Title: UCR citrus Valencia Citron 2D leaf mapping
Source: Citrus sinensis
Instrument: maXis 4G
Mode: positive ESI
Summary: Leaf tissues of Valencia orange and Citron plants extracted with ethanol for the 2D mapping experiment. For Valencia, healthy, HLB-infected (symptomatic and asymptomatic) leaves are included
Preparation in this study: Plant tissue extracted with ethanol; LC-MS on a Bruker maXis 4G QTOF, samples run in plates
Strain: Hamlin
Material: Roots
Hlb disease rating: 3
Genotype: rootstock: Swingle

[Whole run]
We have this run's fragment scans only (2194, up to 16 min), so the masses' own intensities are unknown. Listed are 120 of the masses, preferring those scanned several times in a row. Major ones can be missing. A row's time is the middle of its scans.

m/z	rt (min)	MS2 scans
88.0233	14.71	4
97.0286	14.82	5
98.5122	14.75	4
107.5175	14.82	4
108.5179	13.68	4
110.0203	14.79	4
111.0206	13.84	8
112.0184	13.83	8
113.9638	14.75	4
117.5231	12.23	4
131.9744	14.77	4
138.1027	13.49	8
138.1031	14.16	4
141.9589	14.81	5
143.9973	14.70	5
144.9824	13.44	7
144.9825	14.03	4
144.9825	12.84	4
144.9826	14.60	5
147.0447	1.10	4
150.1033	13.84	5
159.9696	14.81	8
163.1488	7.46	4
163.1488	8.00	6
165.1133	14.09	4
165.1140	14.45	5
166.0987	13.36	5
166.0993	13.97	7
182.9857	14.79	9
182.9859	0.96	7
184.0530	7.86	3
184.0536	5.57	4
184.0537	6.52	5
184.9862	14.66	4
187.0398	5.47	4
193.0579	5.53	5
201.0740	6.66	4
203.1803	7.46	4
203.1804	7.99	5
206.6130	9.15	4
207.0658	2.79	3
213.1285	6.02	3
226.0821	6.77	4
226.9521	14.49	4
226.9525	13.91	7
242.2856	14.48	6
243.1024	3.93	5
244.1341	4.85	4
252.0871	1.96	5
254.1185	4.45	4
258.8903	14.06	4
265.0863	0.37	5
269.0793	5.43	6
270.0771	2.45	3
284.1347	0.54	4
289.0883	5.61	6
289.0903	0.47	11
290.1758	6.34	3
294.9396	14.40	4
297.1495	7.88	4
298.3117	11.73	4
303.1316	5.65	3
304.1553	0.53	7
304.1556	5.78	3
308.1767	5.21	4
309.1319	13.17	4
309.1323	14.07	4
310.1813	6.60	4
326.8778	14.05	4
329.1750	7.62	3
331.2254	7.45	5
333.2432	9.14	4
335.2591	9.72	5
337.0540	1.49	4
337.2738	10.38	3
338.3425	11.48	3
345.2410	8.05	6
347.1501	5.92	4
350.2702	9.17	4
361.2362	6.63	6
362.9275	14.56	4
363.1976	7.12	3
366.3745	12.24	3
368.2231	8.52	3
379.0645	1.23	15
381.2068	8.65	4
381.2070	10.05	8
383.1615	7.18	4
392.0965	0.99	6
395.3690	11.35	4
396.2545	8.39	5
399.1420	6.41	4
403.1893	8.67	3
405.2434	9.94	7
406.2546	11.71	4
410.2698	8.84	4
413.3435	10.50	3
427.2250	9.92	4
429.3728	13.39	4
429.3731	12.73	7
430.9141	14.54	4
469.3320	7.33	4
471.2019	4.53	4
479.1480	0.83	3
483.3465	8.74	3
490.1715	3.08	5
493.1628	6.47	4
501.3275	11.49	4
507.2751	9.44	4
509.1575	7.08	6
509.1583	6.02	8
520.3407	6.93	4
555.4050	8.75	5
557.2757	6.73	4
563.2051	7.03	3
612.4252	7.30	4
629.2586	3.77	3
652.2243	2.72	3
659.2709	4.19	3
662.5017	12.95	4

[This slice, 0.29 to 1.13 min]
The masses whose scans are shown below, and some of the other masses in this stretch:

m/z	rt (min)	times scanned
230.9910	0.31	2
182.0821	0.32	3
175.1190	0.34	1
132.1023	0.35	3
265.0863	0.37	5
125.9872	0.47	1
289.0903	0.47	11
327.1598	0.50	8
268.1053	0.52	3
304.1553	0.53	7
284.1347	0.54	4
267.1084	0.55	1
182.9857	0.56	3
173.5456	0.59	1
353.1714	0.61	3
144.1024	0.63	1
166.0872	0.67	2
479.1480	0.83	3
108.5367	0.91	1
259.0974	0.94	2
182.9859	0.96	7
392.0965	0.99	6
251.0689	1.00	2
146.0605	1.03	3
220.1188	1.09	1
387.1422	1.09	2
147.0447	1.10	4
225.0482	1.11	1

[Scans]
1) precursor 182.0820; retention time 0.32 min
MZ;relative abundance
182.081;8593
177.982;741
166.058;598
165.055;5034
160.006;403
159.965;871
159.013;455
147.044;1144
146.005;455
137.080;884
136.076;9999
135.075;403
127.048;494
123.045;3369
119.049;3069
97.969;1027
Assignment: [M+H]+ of C9H11NO3: Tyrosine, NC(Cc1ccc(O)cc1)C(=O)O. Likely class: Carboxylic acids and derivatives. A better scan would help confirm this.
Candidates for C9H11NO3 [M+H]+, with the chance of each: Tyrosine, NC(Cc1ccc(O)cc1)C(=O)O 0.91; none of these 0.09

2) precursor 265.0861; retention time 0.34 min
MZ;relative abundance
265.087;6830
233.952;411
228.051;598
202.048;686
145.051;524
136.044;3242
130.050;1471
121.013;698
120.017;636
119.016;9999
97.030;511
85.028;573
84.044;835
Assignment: Losses from the precursor: C5H7NO3 to 136.044. Fragments with one fitting formula: 130.050 C5H8NO3+. No formula scored well. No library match. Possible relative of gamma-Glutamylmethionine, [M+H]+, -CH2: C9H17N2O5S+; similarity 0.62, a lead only.

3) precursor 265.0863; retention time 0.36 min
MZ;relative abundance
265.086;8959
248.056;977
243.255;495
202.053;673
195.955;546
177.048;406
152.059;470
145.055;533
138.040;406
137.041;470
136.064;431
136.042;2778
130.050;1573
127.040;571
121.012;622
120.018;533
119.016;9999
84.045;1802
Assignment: Fragment formulas: 202.053 C8H12NO3S+, 136.042 C4H10NO2S+, 130.050 C5H8NO3+, 121.012 C7H5S+, 119.016 C4H7O2S+, 84.045 C4H6NO+. Ion formula probably C9H17N2O5S+. Likely class: Carboxylic acids and derivatives.
Candidates for C9H16N2O5S [M+H]+, with the chance of each: Glutamyl-S-methylcysteine, CSCC(NC(=O)CCC(N)C(=O)O)C(=O)O 0.19; NC(CCC(=O)NC(CCS)C(=O)O)C(=O)O (in silico) 0.03; none of these 0.78

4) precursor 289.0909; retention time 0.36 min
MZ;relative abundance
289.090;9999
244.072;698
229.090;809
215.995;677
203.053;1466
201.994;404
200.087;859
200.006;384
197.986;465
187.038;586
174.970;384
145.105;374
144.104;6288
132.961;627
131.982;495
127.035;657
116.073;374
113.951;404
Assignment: The ion is C12H17O8+. A better scan would help confirm this.

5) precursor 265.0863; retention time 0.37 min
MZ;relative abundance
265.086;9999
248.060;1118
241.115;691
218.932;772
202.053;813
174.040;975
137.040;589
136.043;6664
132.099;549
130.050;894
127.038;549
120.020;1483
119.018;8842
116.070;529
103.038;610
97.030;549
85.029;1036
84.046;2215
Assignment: Losses from the precursor: NH3 to 248.060, C5H7NO3 to 136.043. Ion formula probably C9H17N2O5S+. Likely class: Carboxylic acids and derivatives.
Candidates for C9H16N2O5S [M+H]+, with the chance of each: Glutamyl-S-methylcysteine, CSCC(NC(=O)CCC(N)C(=O)O)C(=O)O 0.20; NC(CCC(=O)NC(CCS)C(=O)O)C(=O)O (in silico) 0.03; none of these 0.77

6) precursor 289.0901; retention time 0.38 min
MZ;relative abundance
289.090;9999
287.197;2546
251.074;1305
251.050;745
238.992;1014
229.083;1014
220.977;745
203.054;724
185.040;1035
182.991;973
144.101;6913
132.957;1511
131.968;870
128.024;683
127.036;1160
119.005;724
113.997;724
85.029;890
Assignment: The ion is C12H17O8+. A better scan would help confirm this. Some main peaks are unassigned, so the spectrum may be mixed.

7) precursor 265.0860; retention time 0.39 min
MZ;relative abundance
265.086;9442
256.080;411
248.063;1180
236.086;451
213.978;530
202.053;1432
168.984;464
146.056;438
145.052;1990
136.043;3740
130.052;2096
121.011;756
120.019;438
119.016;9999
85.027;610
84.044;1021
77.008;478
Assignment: Losses from the precursor: C5H7NO3 to 136.043. [M+H]+ of C9H16N2O5S; a weak lead is Glutamyl-S-methylcysteine, CSCC(NC(=O)CCC(N)C(=O)O)C(=O)O or something close to it. Likely class: Carboxylic acids and derivatives.
Candidates for C9H16N2O5S [M+H]+, with the chance of each: Glutamyl-S-methylcysteine, CSCC(NC(=O)CCC(N)C(=O)O)C(=O)O 0.21; CSCC(NC(=O)C(N)CCC(=O)O)C(=O)O (in silico) 0.04; NC(CCC(=O)NC(CCS)C(=O)O)C(=O)O (in silico) 0.03; none of these 0.72

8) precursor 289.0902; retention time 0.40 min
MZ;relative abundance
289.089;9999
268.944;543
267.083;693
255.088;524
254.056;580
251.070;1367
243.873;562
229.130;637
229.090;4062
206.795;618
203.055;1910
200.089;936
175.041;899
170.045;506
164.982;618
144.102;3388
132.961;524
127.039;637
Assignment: Losses from the precursor: C6H10O5 to 127.039. The ion is C10H18NaO8+. A better scan would help confirm this.

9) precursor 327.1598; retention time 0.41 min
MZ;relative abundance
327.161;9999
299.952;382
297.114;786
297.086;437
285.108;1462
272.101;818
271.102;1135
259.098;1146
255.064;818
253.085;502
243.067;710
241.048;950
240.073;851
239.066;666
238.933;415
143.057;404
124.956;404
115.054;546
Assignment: Losses from the precursor: C5H8 to 259.098. Ion formula probably C20H23O4+.

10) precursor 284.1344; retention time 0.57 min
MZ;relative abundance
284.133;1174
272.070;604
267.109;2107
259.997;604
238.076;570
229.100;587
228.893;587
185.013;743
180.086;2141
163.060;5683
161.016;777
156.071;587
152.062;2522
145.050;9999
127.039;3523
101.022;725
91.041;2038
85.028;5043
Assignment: Assigned ions: 163.060 C6H11O5+, 145.050 C6H9O4+, 127.039 C6H7O3+, 85.028 C4H5O2+. The ion is C10H22NO8+.

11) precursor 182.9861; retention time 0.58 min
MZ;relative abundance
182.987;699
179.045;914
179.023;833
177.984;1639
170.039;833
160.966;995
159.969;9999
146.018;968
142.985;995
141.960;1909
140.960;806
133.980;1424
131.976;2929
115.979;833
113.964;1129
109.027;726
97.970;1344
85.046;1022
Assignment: Likely inorganic or metal-containing ion.

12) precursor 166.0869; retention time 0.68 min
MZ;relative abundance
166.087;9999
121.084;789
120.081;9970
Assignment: The ion is C9H12NO2+. Likely class: Carboxylic acids and derivatives.

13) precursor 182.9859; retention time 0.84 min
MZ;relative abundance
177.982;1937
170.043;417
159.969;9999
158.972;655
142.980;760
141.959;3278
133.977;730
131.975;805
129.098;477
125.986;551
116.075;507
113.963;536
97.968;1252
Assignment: Likely inorganic or metal-containing ion.

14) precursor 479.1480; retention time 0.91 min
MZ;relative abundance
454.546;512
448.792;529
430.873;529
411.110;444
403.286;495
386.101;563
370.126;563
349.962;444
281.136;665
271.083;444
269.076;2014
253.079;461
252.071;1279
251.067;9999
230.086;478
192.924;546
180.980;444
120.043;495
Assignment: The ion is C28H24NaO6+. A better scan would help confirm this.

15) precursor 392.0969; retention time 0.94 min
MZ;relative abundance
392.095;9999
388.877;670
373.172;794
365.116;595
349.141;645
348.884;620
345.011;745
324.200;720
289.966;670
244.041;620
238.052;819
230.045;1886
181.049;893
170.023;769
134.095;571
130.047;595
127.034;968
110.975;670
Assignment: Losses from the precursor: C6H10O5 to 230.045. Ion formula probably C16H19NNaO9+. A better scan would help confirm this.

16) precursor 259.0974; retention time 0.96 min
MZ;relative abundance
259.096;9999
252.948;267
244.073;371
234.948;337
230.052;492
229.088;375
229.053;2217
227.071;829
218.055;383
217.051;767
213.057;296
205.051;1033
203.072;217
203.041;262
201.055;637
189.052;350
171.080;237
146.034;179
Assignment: Losses from the precursor: CH2O to 229.088, CH4O to 227.071, C3H6 to 217.051, C2H6O to 213.057. The ion is C15H15O4+. A better scan would help confirm this.

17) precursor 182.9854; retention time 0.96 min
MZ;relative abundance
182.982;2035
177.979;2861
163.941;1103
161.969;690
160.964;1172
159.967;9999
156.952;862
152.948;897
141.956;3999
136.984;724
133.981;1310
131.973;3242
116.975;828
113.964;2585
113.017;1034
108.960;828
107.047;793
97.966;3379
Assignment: Likely inorganic or metal-containing ion.

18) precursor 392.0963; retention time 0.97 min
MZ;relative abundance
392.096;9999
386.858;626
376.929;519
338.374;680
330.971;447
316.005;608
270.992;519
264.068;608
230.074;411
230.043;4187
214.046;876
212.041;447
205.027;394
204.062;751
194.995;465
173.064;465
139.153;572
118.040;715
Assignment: Losses from the precursor: C6H10O5 to 230.043. Ion C16H19NNaO9+, likely [M+Na]+ of C16H19NO9; structure open. A better scan would help confirm this.
Candidates for C16H19NO9 [M+Na]+, with the chance of each: O=C(O)CC1(OC2OC(CO)C(O)C(O)C2O)C(=O)Nc2ccccc21 0.13; none of these 0.87

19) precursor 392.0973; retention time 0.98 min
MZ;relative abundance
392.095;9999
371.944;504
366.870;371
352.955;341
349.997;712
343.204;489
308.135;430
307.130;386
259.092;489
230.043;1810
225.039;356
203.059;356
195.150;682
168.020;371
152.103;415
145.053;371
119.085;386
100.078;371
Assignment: Losses from the precursor: C6H10O5 to 230.043. Ion formula probably C16H19NNaO9+. A better scan would help confirm this.

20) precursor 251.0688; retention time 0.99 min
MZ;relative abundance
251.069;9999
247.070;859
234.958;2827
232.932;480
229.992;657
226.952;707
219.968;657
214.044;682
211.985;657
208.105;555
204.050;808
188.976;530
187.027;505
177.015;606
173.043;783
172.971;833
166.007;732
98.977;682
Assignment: Ion formula probably C14H12NaO3+. Another ion of the same compound would help confirm this.

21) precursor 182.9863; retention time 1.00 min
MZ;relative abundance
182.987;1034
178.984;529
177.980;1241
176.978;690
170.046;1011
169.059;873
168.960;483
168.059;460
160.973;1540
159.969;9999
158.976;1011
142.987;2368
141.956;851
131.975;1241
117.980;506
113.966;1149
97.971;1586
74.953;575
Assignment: Likely inorganic or metal-containing ion.

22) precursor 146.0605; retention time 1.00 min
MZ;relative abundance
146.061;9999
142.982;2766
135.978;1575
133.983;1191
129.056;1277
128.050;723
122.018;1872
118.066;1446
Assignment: Losses from the precursor: H2O to 128.050, CO to 118.066. Assigned product ions: 128.050 C9H6N+, 118.066 C8H8N+. Ion formula probably C9H8NO+.

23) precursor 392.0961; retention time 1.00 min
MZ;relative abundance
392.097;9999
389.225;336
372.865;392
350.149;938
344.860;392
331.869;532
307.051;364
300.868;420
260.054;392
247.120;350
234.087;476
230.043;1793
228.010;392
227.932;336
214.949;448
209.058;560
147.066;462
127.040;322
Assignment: Losses from the precursor: C5H8O4 to 260.054, C6H10O5 to 230.043. The ion is C16H19NNaO9+. A better scan would help confirm this.

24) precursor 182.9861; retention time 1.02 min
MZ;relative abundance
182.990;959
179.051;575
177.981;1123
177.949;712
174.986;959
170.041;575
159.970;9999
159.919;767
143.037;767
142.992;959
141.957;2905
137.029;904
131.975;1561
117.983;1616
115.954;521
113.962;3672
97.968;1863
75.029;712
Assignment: Likely inorganic or metal-containing ion.

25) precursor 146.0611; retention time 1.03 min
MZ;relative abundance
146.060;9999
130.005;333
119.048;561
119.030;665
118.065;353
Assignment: Ion formula probably C9H8NO+. A better scan would help confirm this.

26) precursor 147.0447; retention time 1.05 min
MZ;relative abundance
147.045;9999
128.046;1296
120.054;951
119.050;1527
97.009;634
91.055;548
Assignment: Losses from the precursor: CO to 119.050. The ion is C9H7O2+.

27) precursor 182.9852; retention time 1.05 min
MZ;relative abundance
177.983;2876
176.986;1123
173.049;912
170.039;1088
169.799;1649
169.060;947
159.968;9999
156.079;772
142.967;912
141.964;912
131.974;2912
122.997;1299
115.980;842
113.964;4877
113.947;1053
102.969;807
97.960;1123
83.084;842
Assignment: Likely inorganic or metal-containing ion.

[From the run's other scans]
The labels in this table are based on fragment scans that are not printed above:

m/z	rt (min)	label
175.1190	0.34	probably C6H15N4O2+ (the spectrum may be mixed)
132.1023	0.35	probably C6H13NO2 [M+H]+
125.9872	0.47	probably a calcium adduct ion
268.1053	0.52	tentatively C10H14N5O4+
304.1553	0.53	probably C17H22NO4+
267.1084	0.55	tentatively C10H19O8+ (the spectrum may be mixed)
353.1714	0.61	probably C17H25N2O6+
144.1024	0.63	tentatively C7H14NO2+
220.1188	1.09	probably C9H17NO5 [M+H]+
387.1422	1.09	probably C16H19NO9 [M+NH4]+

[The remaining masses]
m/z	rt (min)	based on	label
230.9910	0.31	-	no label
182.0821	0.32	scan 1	likely Tyrosine, C9H11NO3 [M+H]+
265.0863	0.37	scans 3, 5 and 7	tentatively Glutamyl-S-methylcysteine or an isomer, C9H16N2O5S [M+H]+
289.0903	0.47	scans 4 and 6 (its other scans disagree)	probably C12H17O8+
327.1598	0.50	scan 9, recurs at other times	tentatively C20H23O4+ (perhaps background, or a peak's tail)
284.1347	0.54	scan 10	C10H22NO8+
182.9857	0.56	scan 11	probably an inorganic or metal-containing ion
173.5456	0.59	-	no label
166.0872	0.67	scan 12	C9H12NO2+
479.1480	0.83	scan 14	probably C28H24NaO6+
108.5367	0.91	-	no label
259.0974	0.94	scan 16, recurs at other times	probably C15H15O4+ (perhaps background, or a peak's tail)
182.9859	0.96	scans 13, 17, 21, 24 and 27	probably an inorganic or metal-containing ion
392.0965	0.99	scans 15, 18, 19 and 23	probably C16H19NO9 [M+Na]+
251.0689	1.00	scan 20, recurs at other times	tentatively C14H12NaO3+ (perhaps background, or a peak's tail)
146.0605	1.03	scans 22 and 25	tentatively C9H8NO+
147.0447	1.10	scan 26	probably C9H7O2+
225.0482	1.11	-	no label